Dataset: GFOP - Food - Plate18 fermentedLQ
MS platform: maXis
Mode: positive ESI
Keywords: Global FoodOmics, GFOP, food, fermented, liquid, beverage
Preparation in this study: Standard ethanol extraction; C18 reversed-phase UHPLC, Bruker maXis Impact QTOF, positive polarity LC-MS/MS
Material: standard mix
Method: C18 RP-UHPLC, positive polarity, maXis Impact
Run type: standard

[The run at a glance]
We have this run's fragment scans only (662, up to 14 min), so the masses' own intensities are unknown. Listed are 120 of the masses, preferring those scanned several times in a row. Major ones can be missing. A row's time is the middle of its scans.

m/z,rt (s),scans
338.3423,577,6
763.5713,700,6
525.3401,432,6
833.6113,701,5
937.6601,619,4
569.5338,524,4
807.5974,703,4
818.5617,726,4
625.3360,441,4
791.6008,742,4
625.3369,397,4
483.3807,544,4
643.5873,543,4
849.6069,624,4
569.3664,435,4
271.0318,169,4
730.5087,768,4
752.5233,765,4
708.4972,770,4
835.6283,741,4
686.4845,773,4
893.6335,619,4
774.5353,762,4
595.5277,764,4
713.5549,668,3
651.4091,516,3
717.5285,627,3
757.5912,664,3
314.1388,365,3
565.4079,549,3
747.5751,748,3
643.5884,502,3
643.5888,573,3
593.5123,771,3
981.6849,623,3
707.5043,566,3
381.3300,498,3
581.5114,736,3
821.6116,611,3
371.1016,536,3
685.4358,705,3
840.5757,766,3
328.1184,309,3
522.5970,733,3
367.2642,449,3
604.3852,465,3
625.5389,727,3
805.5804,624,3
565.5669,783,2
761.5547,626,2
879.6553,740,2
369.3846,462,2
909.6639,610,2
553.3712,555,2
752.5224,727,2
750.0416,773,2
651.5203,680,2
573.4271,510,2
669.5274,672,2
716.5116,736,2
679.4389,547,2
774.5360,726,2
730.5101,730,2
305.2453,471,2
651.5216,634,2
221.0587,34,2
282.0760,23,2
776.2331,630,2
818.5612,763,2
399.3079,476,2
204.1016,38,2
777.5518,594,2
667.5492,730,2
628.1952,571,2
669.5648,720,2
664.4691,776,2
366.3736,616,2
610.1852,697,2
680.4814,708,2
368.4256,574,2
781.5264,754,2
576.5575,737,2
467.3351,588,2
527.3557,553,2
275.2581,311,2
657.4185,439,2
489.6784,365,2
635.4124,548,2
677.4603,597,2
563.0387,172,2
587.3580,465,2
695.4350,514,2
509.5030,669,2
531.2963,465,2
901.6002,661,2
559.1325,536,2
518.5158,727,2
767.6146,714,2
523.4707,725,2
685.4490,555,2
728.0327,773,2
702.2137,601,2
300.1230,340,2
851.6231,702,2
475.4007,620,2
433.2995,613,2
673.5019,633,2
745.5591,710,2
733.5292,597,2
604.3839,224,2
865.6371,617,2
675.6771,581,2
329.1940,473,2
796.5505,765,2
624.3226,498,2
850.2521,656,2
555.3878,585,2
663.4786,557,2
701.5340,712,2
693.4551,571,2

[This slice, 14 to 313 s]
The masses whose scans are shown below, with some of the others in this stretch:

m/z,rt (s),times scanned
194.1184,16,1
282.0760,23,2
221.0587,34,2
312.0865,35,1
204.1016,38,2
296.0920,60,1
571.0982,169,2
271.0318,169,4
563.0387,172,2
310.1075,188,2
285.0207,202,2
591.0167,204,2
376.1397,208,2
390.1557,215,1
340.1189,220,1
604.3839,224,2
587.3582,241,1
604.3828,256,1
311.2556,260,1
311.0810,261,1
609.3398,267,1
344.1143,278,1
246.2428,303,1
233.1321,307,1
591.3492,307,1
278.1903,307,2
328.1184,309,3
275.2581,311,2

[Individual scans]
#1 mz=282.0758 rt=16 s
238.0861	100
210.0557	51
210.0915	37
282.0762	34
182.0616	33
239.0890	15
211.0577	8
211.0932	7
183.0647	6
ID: C16H12NO4+; most likely C16H11NO4 as [M+H]+. No structure assigned. Estimated probability 0.80.
Peak assignments: m/z 282.0762 C16H12NO4+ precursor; m/z 238.0861 C15H12NO2+ (CO2 lost); m/z 210.0915 C14H12NO+ (C2O3 lost); m/z 210.0557 C13H8NO2+ (C3H4O2 lost)

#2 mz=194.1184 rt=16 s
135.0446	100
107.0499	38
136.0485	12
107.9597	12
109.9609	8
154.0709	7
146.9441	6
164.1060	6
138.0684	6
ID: The ion is C11H16NO2+. Estimated probability 1.00.
Structure candidates, most likely first: 0.14 (4-carboxyphenyl)methyl-trimethylazanium, C[N+](C)(C)Cc1ccc(C(=O)O)cc1 as [M]+; 0.03 2-phenyl-2-(trimethylazaniumyl)acetate, C[N+](C)(C)C(C(=O)[O-])c1ccccc1 as [M+H]+; 0.03 C[N+](C)(C)CC(=O)c1ccc(O)cc1 as [M]+ (in silico); 0.80 none of these
Peak assignments: m/z 164.1060 C10H14NO+ (CH2O lost); m/z 135.0446 C8H7O2+ (C3H9N lost); m/z 107.0499 C7H7O+ (C4H9NO lost)

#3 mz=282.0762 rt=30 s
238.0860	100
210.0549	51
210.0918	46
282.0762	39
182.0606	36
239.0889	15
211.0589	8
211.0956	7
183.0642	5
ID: C16H12NO4+; most likely C16H11NO4 as [M+H]+. No structure assigned. Estimated probability 0.79.
Peak assignments: m/z 282.0762 C16H12NO4+ precursor; m/z 238.0860 C15H12NO2+ (CO2 lost); m/z 210.0918 C14H12NO+ (C2O3 lost); m/z 210.0549 C13H8NO2+ (C3H4O2 lost); m/z 182.0606 C12H8NO+

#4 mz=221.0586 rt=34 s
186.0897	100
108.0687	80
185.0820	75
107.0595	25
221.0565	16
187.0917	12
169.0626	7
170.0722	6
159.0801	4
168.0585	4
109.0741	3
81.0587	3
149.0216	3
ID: C10H10ClN4+; most likely C10H9ClN4 as [M+H]+. No structure assigned. Estimated probability 0.96.
Structure candidates for C10H9ClN4 [M+H]+, most likely first: 0.29 4-N-(6-chloropyridazin-3-yl)benzene-1,4-diamine, Nc1ccc(Nc2ccc(Cl)nn2)cc1; 0.04 4-N-(5-chloropyrimidin-2-yl)benzene-1,4-diamine, Nc1ccc(Nc2ncc(Cl)cn2)cc1; 0.03 Nc1ccc(Nc2nccc(Cl)n2)cc1 (in silico); 0.64 none of these
Peak assignments: m/z 221.0565 C10H10ClN4+ precursor; m/z 186.0897 C10H10N4+•; m/z 185.0820 C10H9N4+ (HCl lost); m/z 170.0722 C10H8N3+ (H2ClN lost); m/z 108.0687 C6H8N2+•; m/z 107.0595 C6H7N2+

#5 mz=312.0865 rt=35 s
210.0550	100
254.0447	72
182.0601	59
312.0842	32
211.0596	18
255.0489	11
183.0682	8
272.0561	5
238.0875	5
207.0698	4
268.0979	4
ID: Formula C17H13NO5 ([M+H]+), rings plus double bonds: 12. No structure assigned.
Peak assignments: m/z 312.0842 C17H14NO5+ precursor; m/z 272.0561 C14H10NO5+ (C3H4 lost); m/z 268.0979 C16H14NO3+ (CO2 lost); m/z 254.0447 C14H8NO4+ (C3H6O lost); m/z 238.0875 C15H12NO2+ (C2H2O3 lost); m/z 210.0550 C13H8NO2+; m/z 182.0601 C12H8NO+

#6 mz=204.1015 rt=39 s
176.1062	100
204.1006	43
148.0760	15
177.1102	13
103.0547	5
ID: C12H14NO2+; most likely C12H13NO2 as [M+H]+. No structure assigned. Estimated probability 0.84. Class: Indoles and derivatives.
Structure candidates for C12H13NO2 [M+H]+, most likely first: 0.37 1-ethyl-5-hydroxy-2-methylindole-3-carbaldehyde, CCn1c(C)c(C=O)c2cc(O)ccc21; 0.63 none of these
Peak assignments: m/z 204.1006 C12H14NO2+ precursor; m/z 176.1062 C11H14NO+ (CO lost); m/z 148.0760 C9H10NO+ (C3H4O lost); m/z 103.0547 C8H7+

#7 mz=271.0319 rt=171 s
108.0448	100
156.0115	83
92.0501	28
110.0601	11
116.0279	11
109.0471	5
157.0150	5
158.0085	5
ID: [M+H]+, C9H10N4O2S2, Cc1nnc(NS(=O)(=O)c2ccc(N)cc2)s1, sulfamethizole [level 2]. (Benzenoids / Benzene and substituted derivatives).
Peak assignments: m/z 156.0115 C6H6NO2S+ (piece *S(=O)(=O)c1ccc(N)cc1); m/z 116.0279 C3H6N3S+; m/z 110.0601 C6H8NO+; m/z 108.0448 C6H6NO+; m/z 92.0501 C6H6N+ (piece *c1ccc(N)cc1)

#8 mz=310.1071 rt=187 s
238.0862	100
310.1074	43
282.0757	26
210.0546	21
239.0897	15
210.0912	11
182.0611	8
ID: Best ion formula, uncertain: C18H16NO4+. Estimated probability 0.58.
Peak assignments: m/z 310.1074 C18H16NO4+ precursor; m/z 282.0757 C16H12NO4+ (C2H4 lost); m/z 238.0862 C15H12NO2+ (C3H4O2 lost); m/z 210.0912 C14H12NO+; m/z 210.0546 C13H8NO2+; m/z 182.0611 C12H8NO+

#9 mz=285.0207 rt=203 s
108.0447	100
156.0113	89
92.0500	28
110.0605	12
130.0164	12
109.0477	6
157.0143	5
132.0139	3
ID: Level 2: Sulfachloropyridazine | C10H9ClN4O2S | [M+H]+ | Nc1ccc(S(=O)(=O)Nc2ccc(Cl)nn2)cc1. (Benzenoids / Benzene and substituted derivatives).
Peak assignments: m/z 156.0113 C6H6NO2S+ (piece *S(=O)(=O)c1ccc(N)cc1); m/z 130.0164 C4H5ClN3+ (piece *Nc1ccc(Cl)nn1); m/z 110.0605 C6H8NO+; m/z 108.0447 C6H6NO+; m/z 92.0500 C6H6N+ (piece *c1ccc(N)cc1)

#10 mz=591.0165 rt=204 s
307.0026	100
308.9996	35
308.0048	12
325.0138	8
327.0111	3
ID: Appears at about the same time as scan 9, and together they fit one molecule, C10H9ClN4O2S, as [M+H]+ there and [2M+Na]+ here. That would make the ion C20H18Cl2N8NaO4S2+.

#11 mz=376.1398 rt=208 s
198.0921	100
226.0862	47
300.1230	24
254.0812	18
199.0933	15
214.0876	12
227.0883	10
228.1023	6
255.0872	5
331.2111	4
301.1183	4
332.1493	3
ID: C19H22NO7+; most likely C19H21NO7 as [M+H]+. No structure assigned. Estimated probability 0.90.
Peak assignments: m/z 300.1230 C17H18NO4+ (C2H4O3 lost); m/z 254.0812 C15H12NO3+; m/z 228.1023 C14H14NO2+; m/z 226.0862 C14H12NO2+; m/z 214.0876 C13H12NO2+; m/z 198.0921 C13H12NO+

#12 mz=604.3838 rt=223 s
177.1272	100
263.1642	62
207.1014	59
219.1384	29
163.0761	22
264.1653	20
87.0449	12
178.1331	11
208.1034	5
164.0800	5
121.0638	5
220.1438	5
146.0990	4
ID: [M+NH4]+ of C34H50O8: Cc1cc(CCC(=O)OCCOCCOCCOC(=O)CCc2cc(C)c(O)c(C(C)(C)C)c2)cc(C(C)(C)C)c1O, or an isomer much like it. Estimated probability 0.94. Class: Benzene and substituted derivatives.
Structure candidates for C34H50O8 [M+NH4]+, most likely first: 0.42 Cc1cc(CCC(=O)OCCOCCOCCOC(=O)CCc2cc(C)c(O)c(C(C)(C)C)c2)cc(C(C)(C)C)c1O; 0.58 none of these
Peak assignments: m/z 263.1642 C16H23O3+; m/z 219.1384 C14H19O2+; m/z 207.1014 C12H15O3+; m/z 177.1272 C12H17O+; m/z 163.0761 C10H11O2+; m/z 121.0638 C8H9O+; m/z 87.0449 C4H7O2+

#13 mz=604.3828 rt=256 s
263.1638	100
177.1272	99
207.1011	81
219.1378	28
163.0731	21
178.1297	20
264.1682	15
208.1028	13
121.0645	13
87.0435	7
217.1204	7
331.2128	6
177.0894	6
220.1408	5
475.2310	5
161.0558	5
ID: [M+NH4]+ of C34H50O8: Cc1cc(CCC(=O)OCCOCCOCCOC(=O)CCc2cc(C)c(O)c(C(C)(C)C)c2)cc(C(C)(C)C)c1O, or an isomer much like it. Estimated probability 0.93. Class: Benzene and substituted derivatives.
Structure candidates for C34H50O8 [M+NH4]+, most likely first: 0.42 Cc1cc(CCC(=O)OCCOCCOCCOC(=O)CCc2cc(C)c(O)c(C(C)(C)C)c2)cc(C(C)(C)C)c1O; 0.58 none of these
Peak assignments: m/z 475.2310 C26H35O8+; m/z 331.2128 C17H31O6+; m/z 263.1638 C16H23O3+; m/z 219.1378 C14H19O2+; m/z 207.1011 C12H15O3+; m/z 177.1272 C12H17O+; m/z 121.0645 C8H9O+; m/z 87.0435 C4H7O2+

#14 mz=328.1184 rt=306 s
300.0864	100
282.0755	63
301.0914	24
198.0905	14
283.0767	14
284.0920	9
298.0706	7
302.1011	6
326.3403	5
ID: C18H18NO5+; most likely C18H17NO5 as [M+H]+. No structure assigned. This scan alone may not settle the call. Estimated probability 0.87.
Peak assignments: m/z 302.1011 C16H16NO5+ (C2H2 lost); m/z 300.0864 C16H14NO5+ (C2H4 lost); m/z 298.0706 C16H12NO5+ (C2H6 lost); m/z 284.0920 C16H14NO4+ (C2H4O lost); m/z 282.0755 C16H12NO4+ (C2H6O lost); m/z 198.0905 C13H12NO+

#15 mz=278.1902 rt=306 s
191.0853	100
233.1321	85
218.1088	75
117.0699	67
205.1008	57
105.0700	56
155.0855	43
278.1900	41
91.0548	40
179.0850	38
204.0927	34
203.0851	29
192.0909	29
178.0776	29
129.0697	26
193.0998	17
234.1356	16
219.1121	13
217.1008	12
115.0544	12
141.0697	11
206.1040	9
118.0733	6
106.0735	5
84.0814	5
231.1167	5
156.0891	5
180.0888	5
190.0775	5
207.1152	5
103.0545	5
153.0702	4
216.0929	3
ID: The ion is C20H24N+. Estimated probability 1.00. Class: Dibenzocycloheptenes.
Peak assignments: m/z 278.1900 C20H24N+ precursor; m/z 233.1321 C18H17+ (C2H7N lost); m/z 218.1088 C17H14+•; m/z 205.1008 C16H13+ (C4H11N lost); m/z 204.0927 C16H12+•; m/z 191.0853 C15H11+ (C5H13N lost); m/z 179.0850 C14H11+ (C6H13N lost); m/z 178.0776 C14H10+•; m/z 155.0855 C12H11+; m/z 153.0702 C12H9+; m/z 141.0697 C11H9+; m/z 129.0697 C10H9+; m/z 117.0699 C9H9+; m/z 115.0544 C9H7+; m/z 105.0700 C8H9+; m/z 103.0545 C8H7+; m/z 91.0548 C7H7+; m/z 84.0814 C5H10N+

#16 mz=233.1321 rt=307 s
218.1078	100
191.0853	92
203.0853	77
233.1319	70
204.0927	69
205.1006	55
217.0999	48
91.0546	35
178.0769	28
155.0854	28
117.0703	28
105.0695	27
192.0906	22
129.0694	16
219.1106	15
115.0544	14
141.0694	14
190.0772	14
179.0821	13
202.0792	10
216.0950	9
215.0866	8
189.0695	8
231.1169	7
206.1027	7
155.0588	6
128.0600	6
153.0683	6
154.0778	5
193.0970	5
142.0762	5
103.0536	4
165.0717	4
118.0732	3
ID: The ion is C18H17+. Estimated probability 1.00. Class: Dibenzocycloheptenes.
Peak assignments: m/z 233.1319 C18H17+ precursor; m/z 218.1078 C17H14+•; m/z 217.0999 C17H13+ (CH4 lost); m/z 205.1006 C16H13+ (C2H4 lost); m/z 204.0927 C16H12+•; m/z 203.0853 C16H11+ (C2H6 lost); m/z 191.0853 C15H11+ (C3H6 lost); m/z 190.0772 C15H10+•; m/z 189.0695 C15H9+ (C3H8 lost); m/z 178.0769 C14H10+•; m/z 155.0854 C12H11+ (C6H6 lost); m/z 141.0694 C11H9+ (C7H8 lost); m/z 129.0694 C10H9+; m/z 117.0703 C9H9+; m/z 115.0544 C9H7+; m/z 105.0695 C8H9+; m/z 103.0536 C8H7+; m/z 91.0546 C7H7+

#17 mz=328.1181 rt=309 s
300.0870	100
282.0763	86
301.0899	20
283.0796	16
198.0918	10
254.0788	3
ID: C18H18NO5+; most likely C18H17NO5 as [M+H]+. No structure assigned. Estimated probability 0.92.
Peak assignments: m/z 300.0870 C16H14NO5+ (C2H4 lost); m/z 282.0763 C16H12NO4+ (C2H6O lost); m/z 198.0918 C13H12NO+

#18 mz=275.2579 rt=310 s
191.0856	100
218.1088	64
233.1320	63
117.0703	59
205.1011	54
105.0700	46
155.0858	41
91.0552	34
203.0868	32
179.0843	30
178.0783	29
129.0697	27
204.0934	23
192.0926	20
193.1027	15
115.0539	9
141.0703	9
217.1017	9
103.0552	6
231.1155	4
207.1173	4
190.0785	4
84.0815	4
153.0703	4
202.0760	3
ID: No confident formula. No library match.

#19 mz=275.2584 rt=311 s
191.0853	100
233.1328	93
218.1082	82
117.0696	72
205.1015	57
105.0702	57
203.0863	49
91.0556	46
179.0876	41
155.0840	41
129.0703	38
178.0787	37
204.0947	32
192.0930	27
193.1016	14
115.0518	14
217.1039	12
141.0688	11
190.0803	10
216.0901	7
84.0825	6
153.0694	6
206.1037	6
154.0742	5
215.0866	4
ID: No confident formula. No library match.

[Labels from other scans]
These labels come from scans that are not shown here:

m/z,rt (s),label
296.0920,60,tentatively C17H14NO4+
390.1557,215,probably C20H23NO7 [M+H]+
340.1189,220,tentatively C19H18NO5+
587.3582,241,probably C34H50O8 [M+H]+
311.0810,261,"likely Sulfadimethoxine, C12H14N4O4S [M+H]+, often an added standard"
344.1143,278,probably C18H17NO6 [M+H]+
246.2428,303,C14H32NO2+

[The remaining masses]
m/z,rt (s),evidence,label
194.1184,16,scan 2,C11H16NO2+
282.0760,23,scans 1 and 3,probably C16H11NO4 [M+H]+
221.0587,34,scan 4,probably C10H9ClN4 [M+H]+
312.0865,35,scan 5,probably C17H13NO5 [M+H]+
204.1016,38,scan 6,probably C12H13NO2 [M+H]+
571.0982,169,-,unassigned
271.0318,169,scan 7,"putatively sulfamethizole, C9H10N4O2S2 [M+H]+, often an added standard"
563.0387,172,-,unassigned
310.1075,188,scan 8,tentatively C18H16NO4+
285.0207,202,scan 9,"putatively Sulfachloropyridazine, C10H9ClN4O2S [M+H]+, often an added standard"
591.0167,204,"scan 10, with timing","probably [2M+Na]+ of the molecule that gives 285.0207 (putatively Sulfachloropyridazine), often an added standard"
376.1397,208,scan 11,probably C19H21NO7 [M+H]+
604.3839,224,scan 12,"Cc1cc(CCC(=O)OCCOCCOCCOC(=O)CCc2cc(C)c(O)c(C(C)(C)C)c2)cc(C(C)(C)C)c1O or an isomer, C34H50O8 [M+NH4]+, usually a lab contaminant"
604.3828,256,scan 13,"Cc1cc(CCC(=O)OCCOCCOCCOC(=O)CCc2cc(C)c(O)c(C(C)(C)C)c2)cc(C(C)(C)C)c1O or an isomer, C34H50O8 [M+NH4]+, usually a lab contaminant"
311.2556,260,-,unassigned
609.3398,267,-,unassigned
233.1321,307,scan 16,C18H17+
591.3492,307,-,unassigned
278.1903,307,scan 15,C20H24N+
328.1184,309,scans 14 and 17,probably C18H17NO5 [M+H]+
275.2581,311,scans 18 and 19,unassigned

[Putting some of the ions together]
- At 202 s, 2 masses probably come from one molecule, putatively Sulfachloropyridazine (C10H9ClN4O2S), often an added standard: 285.0207 [M+H]+ and 591.0167 [2M+Na]+.